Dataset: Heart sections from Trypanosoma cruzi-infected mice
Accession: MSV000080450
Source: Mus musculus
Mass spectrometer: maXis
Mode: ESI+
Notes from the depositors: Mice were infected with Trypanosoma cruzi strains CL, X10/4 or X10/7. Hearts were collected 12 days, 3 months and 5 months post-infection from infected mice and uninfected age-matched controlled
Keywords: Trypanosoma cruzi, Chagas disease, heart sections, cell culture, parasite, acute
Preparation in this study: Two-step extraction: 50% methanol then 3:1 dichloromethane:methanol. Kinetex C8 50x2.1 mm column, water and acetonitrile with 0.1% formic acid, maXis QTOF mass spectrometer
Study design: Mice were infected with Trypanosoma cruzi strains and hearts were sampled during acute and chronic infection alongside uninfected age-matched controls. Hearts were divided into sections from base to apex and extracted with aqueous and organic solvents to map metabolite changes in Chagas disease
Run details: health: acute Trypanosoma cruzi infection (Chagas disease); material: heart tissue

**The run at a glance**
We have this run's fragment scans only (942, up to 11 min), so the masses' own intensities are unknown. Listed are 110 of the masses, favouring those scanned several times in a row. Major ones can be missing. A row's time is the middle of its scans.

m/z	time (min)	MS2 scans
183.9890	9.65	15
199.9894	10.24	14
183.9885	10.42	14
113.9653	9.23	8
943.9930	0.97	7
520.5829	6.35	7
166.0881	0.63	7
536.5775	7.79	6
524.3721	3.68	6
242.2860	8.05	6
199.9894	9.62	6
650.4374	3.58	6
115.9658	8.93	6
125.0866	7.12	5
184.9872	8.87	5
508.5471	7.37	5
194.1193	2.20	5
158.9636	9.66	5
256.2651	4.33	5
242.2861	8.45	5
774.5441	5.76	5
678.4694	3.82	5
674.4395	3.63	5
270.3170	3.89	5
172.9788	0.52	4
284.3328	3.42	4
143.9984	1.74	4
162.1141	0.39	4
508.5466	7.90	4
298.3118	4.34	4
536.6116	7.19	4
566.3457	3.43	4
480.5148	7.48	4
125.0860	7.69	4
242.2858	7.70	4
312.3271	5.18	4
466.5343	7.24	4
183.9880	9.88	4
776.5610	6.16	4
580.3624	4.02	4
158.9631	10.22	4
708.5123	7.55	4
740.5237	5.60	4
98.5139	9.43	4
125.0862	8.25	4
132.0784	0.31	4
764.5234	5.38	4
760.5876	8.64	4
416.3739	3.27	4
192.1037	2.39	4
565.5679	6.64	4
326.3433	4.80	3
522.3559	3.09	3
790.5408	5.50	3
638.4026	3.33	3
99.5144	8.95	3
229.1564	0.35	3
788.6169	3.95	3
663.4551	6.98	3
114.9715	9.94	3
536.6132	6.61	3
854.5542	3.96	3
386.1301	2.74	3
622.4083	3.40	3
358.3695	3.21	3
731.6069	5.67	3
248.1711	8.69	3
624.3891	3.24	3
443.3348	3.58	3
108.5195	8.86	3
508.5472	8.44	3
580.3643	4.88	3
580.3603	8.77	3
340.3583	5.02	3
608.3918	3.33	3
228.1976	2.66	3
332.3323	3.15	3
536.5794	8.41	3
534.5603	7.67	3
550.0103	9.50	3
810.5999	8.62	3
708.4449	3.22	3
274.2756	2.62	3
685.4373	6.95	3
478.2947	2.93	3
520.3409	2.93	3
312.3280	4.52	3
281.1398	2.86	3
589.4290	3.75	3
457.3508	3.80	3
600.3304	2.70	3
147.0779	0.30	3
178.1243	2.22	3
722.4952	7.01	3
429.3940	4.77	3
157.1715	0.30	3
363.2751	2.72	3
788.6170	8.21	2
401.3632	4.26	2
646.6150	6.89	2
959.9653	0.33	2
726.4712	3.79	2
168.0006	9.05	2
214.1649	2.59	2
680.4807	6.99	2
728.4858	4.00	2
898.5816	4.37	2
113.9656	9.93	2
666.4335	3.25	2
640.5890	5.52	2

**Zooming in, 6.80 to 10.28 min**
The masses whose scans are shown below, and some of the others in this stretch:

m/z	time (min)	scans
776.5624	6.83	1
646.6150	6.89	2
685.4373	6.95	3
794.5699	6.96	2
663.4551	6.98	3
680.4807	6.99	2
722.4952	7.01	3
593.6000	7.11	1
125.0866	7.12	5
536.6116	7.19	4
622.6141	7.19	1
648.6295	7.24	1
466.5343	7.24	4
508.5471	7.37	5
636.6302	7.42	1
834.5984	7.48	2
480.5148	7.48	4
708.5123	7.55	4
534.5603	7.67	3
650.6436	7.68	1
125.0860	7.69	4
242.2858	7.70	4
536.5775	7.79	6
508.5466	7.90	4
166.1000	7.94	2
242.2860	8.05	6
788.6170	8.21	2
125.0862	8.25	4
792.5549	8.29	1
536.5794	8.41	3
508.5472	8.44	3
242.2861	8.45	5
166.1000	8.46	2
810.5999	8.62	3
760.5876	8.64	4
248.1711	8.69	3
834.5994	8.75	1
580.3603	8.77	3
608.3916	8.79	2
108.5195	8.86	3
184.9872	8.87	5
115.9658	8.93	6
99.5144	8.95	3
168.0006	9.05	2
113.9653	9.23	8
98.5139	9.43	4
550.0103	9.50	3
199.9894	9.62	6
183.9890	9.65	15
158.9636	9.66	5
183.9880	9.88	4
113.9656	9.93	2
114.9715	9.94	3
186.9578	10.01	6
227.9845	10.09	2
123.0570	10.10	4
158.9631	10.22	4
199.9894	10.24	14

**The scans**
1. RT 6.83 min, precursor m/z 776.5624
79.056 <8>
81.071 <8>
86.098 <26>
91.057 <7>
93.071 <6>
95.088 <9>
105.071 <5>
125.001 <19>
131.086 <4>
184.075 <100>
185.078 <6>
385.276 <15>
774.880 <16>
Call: Ion formula probably C45H79NO7P+.
Annotated peaks:
  79.056 = C6H7+
  81.071 = C6H9+
  93.071 = C7H9+
  105.071 = C8H9+
  131.086 = C10H11+

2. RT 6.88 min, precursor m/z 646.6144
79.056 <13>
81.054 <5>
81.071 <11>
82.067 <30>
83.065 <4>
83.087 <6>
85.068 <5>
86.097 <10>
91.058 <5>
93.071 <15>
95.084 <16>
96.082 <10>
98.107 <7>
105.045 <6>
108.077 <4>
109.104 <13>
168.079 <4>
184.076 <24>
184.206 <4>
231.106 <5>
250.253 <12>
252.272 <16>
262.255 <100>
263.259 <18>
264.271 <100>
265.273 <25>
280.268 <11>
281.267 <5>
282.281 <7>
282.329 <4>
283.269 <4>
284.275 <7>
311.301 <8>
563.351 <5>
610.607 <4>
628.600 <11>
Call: ceramide; Cer 42:3;O2; C42H79NO3; [M+H]+.
Annotated peaks:
  79.056 = C6H7+
  81.071 = C6H9+
  82.067 = C5H8N+
  83.087 = C6H11+
  93.071 = C7H9+
  96.082 = C6H10N+
  184.206 = C12H26N+
  250.253 = C17H32N+
  262.255 = C18H32N+
  264.271 = C18H34N+
  282.281 = C18H36NO+
  628.600 = C42H78NO2+ (H2O lost)

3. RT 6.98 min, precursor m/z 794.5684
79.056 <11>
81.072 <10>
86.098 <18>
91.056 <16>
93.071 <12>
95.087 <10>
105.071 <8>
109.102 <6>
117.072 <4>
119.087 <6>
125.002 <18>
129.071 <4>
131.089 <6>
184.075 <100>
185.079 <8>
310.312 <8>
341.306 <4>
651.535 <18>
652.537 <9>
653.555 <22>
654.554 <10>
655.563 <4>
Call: The ion is C45H81NO8P+. Estimated probability 0.99. Likely class: Glycerophospholipids.
Annotated peaks:
  79.056 = C6H7+
  81.072 = C6H9+
  91.056 = C7H7+
  93.071 = C7H9+
  95.087 = C7H11+
  105.071 = C8H9+
  109.102 = C8H13+
  117.072 = C9H9+
  119.087 = C9H11+
  129.071 = C10H9+
  310.312 = C20H40NO+
  341.306 = C21H41O3+
  653.555 = C43H73O4+

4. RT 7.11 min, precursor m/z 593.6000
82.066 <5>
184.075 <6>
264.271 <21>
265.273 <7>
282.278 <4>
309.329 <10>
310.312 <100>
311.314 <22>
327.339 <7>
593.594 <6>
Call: C38H77N2O2+; most likely C38H76N2O2 as [M+H]+. No structure assigned. Estimated probability 0.92.
Annotated peaks:
  82.066 = C5H8N+
  264.271 = C18H34N+
  282.278 = C18H36NO+
  309.329 = C20H41N2+
  310.312 = C20H40NO+
  327.339 = C20H43N2O+
  593.594 = precursor
Chance of each structure for C38H76N2O2 [M+H]+:
  0.43 CCCCCCCCCCCCCCCCCC(=O)NCCNC(=O)CCCCCCCCCCCCCCCCC
  0.12 N-(2-aminoethyl)-N-octadecanoyloctadecanamide, CCCCCCCCCCCCCCCCCC(=O)N(CCN)C(=O)CCCCCCCCCCCCCCCCC
  0.45 not listed

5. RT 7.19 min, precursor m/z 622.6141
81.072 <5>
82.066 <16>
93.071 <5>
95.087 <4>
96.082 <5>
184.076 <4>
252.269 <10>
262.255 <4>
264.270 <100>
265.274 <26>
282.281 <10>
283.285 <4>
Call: The fragments point to ceramide: Cer 18:1;O2/22:0, C40H79NO3, [M+H]+.
Annotated peaks:
  82.066 = C5H8N+
  93.071 = C7H9+
  95.087 = C7H11+
  96.082 = C6H10N+
  252.269 = C17H34N+
  262.255 = C18H32N+
  264.270 = C18H34N+
  282.281 = C18H36NO+

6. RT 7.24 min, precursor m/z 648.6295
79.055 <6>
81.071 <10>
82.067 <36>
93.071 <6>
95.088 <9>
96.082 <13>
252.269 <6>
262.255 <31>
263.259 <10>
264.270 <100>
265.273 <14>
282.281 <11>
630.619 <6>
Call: Lipid: Cer 42:2;O2 (C42H81NO3, [M+H]+).
Annotated peaks:
  79.055 = C6H7+
  81.071 = C6H9+
  82.067 = C5H8N+
  93.071 = C7H9+
  96.082 = C6H10N+
  252.269 = C17H34N+
  262.255 = C18H32N+
  264.270 = C18H34N+
  282.281 = C18H36NO+
  630.619 = C42H80NO2+ (H2O lost)

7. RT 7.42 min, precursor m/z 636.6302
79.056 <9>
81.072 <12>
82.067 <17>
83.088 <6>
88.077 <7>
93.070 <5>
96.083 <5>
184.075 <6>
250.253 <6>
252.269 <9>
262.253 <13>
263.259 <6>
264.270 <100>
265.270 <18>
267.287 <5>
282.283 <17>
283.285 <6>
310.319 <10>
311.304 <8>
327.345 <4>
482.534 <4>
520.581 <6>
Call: The fragments point to ceramide: Cer 18:1;O2/23:0, C41H81NO3, [M+H]+. Double-bond positions are not determined.
Annotated peaks:
  79.056 = C6H7+
  81.072 = C6H9+
  88.077 = C4H10NO+
  93.070 = C7H9+
  250.253 = C17H32N+
  252.269 = C17H34N+
  262.253 = C18H32N+
  264.270 = C18H34N+
  282.283 = C18H36NO+
  482.534 = C32H68NO+
  520.581 = C36H74N+

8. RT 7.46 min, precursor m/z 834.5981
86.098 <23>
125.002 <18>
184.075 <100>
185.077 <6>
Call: Level 3: PC 40:6 | C48H84NO8P | [M+H]+.
Annotated peaks:
  86.098 = C5H12N+

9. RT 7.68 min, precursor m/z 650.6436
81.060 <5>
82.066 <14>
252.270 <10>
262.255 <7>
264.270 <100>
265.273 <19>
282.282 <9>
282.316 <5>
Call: Lipid: Cer 18:1;O2/24:0 (C42H83NO3, [M+H]+).
Annotated peaks:
  82.066 = C5H8N+
  252.270 = C17H34N+
  262.255 = C18H32N+
  264.270 = C18H34N+
  282.282 = C18H36NO+
  282.316 = C19H40N+

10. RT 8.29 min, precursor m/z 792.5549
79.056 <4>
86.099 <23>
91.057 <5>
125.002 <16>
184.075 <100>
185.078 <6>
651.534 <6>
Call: The ion is C43H80NNaO8P+. Estimated probability 0.91. Likely class: Glycerophospholipids. Another ion of the same compound would help confirm this.
Annotated peaks:
  79.056 = C6H7+
  651.534 = C41H72NaO4+

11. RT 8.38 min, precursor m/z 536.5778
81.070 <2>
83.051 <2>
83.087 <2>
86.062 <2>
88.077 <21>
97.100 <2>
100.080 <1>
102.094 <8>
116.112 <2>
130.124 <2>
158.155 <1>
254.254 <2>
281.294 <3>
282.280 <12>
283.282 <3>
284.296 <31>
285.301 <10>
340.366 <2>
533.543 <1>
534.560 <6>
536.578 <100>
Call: C36H74NO+; most likely C36H73NO as [M+H]+. No structure assigned. Estimated probability 0.95. Likely class: Fatty Acyls.
Annotated peaks:
  81.070 = C6H9+
  83.051 = C5H7O+
  83.087 = C6H11+
  88.077 = C4H10NO+
  97.100 = C7H13+
  130.124 = C7H16NO+
  158.155 = C9H20NO+
  282.280 = C18H36NO+
  284.296 = C18H38NO+
  536.578 = precursor
Chance of each structure for C36H73NO [M+H]+:
  0.51 N-octadecyloctadecanamide, CCCCCCCCCCCCCCCCCCNC(=O)CCCCCCCCCCCCCCCCC
  0.03 CCCCCCCCCCCCCCCCCCNC(=O)CCCCCCCCCCCCCCC(C)C (in silico)
  0.46 not listed

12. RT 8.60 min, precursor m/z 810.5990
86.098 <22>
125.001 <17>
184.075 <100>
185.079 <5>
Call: C46H85NO8P+; most likely C46H84NO8P as [M+H]+. No structure assigned. Estimated probability 0.94. Likely class: Glycerophospholipids.
Annotated peaks:
  86.098 = C5H12N+

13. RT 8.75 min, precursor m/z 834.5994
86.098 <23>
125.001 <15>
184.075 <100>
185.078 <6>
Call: [M+H]+ of PC 40:6, C48H84NO8P. Estimated probability 0.97.
Annotated peaks:
  86.098 = C5H12N+

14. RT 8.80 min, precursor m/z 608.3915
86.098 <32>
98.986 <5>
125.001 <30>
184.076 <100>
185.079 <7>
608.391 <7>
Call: C30H59NO9P+; most likely C30H58NO9P as [M+H]+. No structure assigned. Estimated probability 0.93. Likely class: Glycerophospholipids.
Annotated peaks:
  86.098 = C5H12N+
  98.986 = H4O4P+
  184.076 = C12H10NO+
  608.391 = precursor

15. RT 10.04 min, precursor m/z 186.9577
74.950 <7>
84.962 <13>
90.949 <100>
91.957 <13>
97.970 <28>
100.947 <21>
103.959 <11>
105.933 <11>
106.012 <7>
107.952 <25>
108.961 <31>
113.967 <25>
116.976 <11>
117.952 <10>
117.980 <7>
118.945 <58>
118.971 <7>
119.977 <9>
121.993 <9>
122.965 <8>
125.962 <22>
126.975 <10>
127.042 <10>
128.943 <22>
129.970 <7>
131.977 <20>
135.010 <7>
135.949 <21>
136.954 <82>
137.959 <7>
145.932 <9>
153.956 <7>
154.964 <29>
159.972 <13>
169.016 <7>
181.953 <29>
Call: Likely inorganic or metal-containing ion. Estimated probability 0.80.

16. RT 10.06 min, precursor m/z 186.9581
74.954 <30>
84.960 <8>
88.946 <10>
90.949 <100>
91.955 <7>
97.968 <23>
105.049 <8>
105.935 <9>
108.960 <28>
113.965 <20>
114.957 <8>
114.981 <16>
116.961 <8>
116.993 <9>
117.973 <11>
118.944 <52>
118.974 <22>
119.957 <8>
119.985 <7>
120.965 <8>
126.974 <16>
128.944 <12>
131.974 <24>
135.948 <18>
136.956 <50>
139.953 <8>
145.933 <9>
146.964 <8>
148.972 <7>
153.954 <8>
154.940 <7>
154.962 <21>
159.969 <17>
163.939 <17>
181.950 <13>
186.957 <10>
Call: Likely inorganic or metal-containing ion. Estimated probability 0.80.

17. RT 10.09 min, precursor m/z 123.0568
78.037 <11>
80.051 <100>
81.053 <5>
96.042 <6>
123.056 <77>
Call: Losses from the precursor: HNCO to 80.051. Small ions: 80.051 C5H6N+.

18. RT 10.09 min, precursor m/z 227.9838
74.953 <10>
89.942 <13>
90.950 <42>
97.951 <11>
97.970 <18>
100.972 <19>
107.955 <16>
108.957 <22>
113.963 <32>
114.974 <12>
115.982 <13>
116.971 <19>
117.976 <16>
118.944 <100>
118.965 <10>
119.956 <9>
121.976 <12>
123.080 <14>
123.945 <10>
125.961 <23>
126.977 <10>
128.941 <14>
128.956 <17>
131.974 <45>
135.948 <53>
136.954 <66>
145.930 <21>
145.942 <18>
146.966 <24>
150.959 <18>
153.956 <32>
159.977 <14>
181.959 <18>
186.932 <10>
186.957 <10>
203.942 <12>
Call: Likely inorganic or metal-containing ion. Estimated probability 0.80.

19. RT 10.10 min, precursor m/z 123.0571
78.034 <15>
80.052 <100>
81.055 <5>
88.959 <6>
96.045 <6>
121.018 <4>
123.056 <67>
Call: Losses from the precursor: HNCO to 80.052. Small ions: 78.034 C5H4N+.

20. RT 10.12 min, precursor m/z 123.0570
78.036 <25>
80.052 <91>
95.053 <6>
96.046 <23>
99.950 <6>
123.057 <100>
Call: Losses from the precursor: HCN to 96.046, HNCO to 80.052, CH3NO to 78.036. Small ions: 96.046 C5H6NO+.

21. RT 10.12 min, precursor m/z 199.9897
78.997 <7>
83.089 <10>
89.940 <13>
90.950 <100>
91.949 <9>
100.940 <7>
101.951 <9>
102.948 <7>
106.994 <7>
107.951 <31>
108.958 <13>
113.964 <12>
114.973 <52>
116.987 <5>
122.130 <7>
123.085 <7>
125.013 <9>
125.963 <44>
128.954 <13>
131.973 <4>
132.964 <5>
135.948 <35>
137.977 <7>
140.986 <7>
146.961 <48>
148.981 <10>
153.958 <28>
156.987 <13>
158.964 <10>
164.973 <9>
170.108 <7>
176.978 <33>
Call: Likely inorganic or metal-containing ion. Estimated probability 0.80.

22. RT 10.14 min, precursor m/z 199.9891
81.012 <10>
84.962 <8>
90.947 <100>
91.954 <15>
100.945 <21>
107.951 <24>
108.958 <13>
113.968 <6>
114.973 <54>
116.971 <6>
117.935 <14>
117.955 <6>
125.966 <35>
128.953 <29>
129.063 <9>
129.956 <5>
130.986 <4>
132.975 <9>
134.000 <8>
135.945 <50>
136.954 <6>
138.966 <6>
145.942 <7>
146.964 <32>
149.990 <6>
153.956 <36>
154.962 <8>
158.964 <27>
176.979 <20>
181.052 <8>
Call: Likely inorganic or metal-containing ion. Estimated probability 0.80.

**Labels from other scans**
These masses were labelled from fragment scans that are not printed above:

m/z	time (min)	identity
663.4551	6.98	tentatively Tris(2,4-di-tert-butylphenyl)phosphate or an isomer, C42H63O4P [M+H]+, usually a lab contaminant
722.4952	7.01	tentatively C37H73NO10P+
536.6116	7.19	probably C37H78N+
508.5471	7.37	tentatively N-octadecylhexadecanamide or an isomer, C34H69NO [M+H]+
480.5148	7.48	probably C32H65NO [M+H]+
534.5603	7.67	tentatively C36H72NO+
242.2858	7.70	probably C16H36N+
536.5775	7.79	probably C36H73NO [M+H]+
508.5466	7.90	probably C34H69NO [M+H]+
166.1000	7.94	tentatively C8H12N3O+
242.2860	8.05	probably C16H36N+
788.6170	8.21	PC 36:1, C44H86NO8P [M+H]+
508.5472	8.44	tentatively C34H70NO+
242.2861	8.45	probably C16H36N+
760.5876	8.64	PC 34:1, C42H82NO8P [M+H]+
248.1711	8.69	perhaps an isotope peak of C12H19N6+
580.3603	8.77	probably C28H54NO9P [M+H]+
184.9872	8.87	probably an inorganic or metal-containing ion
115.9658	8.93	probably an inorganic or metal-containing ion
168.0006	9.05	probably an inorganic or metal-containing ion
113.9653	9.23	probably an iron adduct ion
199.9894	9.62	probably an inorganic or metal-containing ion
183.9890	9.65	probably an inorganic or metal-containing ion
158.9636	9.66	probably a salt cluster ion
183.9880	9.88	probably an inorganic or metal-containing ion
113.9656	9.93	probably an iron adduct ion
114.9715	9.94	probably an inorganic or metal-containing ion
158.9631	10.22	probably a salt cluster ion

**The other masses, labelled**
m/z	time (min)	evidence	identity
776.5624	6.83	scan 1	tentatively C45H79NO7P+
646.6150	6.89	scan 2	Cer 42:3;O2, C42H79NO3 [M+H]+
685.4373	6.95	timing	probably [M+Na]+ of the molecule that gives 663.4551 (tentatively Tris(2,4-di-tert-butylphenyl)phosphate or an isomer), usually a lab contaminant
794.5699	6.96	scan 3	C45H81NO8P+
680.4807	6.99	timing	probably [M+NH4]+ of the molecule that gives 663.4551 (tentatively Tris(2,4-di-tert-butylphenyl)phosphate or an isomer), usually a lab contaminant
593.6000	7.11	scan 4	probably C38H76N2O2 [M+H]+
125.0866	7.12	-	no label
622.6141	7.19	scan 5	Cer 18:1;O2/22:0, C40H79NO3 [M+H]+
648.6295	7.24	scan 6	Cer 42:2;O2, C42H81NO3 [M+H]+
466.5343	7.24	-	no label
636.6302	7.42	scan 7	Cer 18:1;O2/23:0, C41H81NO3 [M+H]+
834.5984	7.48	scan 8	PC 40:6, C48H84NO8P [M+H]+
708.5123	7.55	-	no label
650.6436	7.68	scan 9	Cer 18:1;O2/24:0, C42H83NO3 [M+H]+
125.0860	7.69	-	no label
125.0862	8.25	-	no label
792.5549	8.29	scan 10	probably C43H80NNaO8P+
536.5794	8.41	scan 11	probably C36H73NO [M+H]+
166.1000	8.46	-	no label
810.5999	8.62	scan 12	probably C46H84NO8P [M+H]+
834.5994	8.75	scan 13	PC 40:6, C48H84NO8P [M+H]+
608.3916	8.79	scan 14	probably C30H58NO9P [M+H]+
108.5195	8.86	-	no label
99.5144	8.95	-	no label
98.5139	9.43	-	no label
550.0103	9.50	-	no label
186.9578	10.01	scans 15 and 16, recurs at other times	probably an inorganic or metal-containing ion (perhaps background, or a peak's tail)
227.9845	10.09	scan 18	probably an inorganic or metal-containing ion
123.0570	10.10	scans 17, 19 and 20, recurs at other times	no label (perhaps background, or a peak's tail)
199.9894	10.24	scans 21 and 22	probably an inorganic or metal-containing ion

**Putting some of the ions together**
- At 6.98 min, 3 masses probably come from one molecule, tentatively Tris(2,4-di-tert-butylphenyl)phosphate or an isomer (C42H63O4P), usually a lab contaminant: 663.4551 [M+H]+, 685.4373 [M+Na]+ and 680.4807 [M+NH4]+.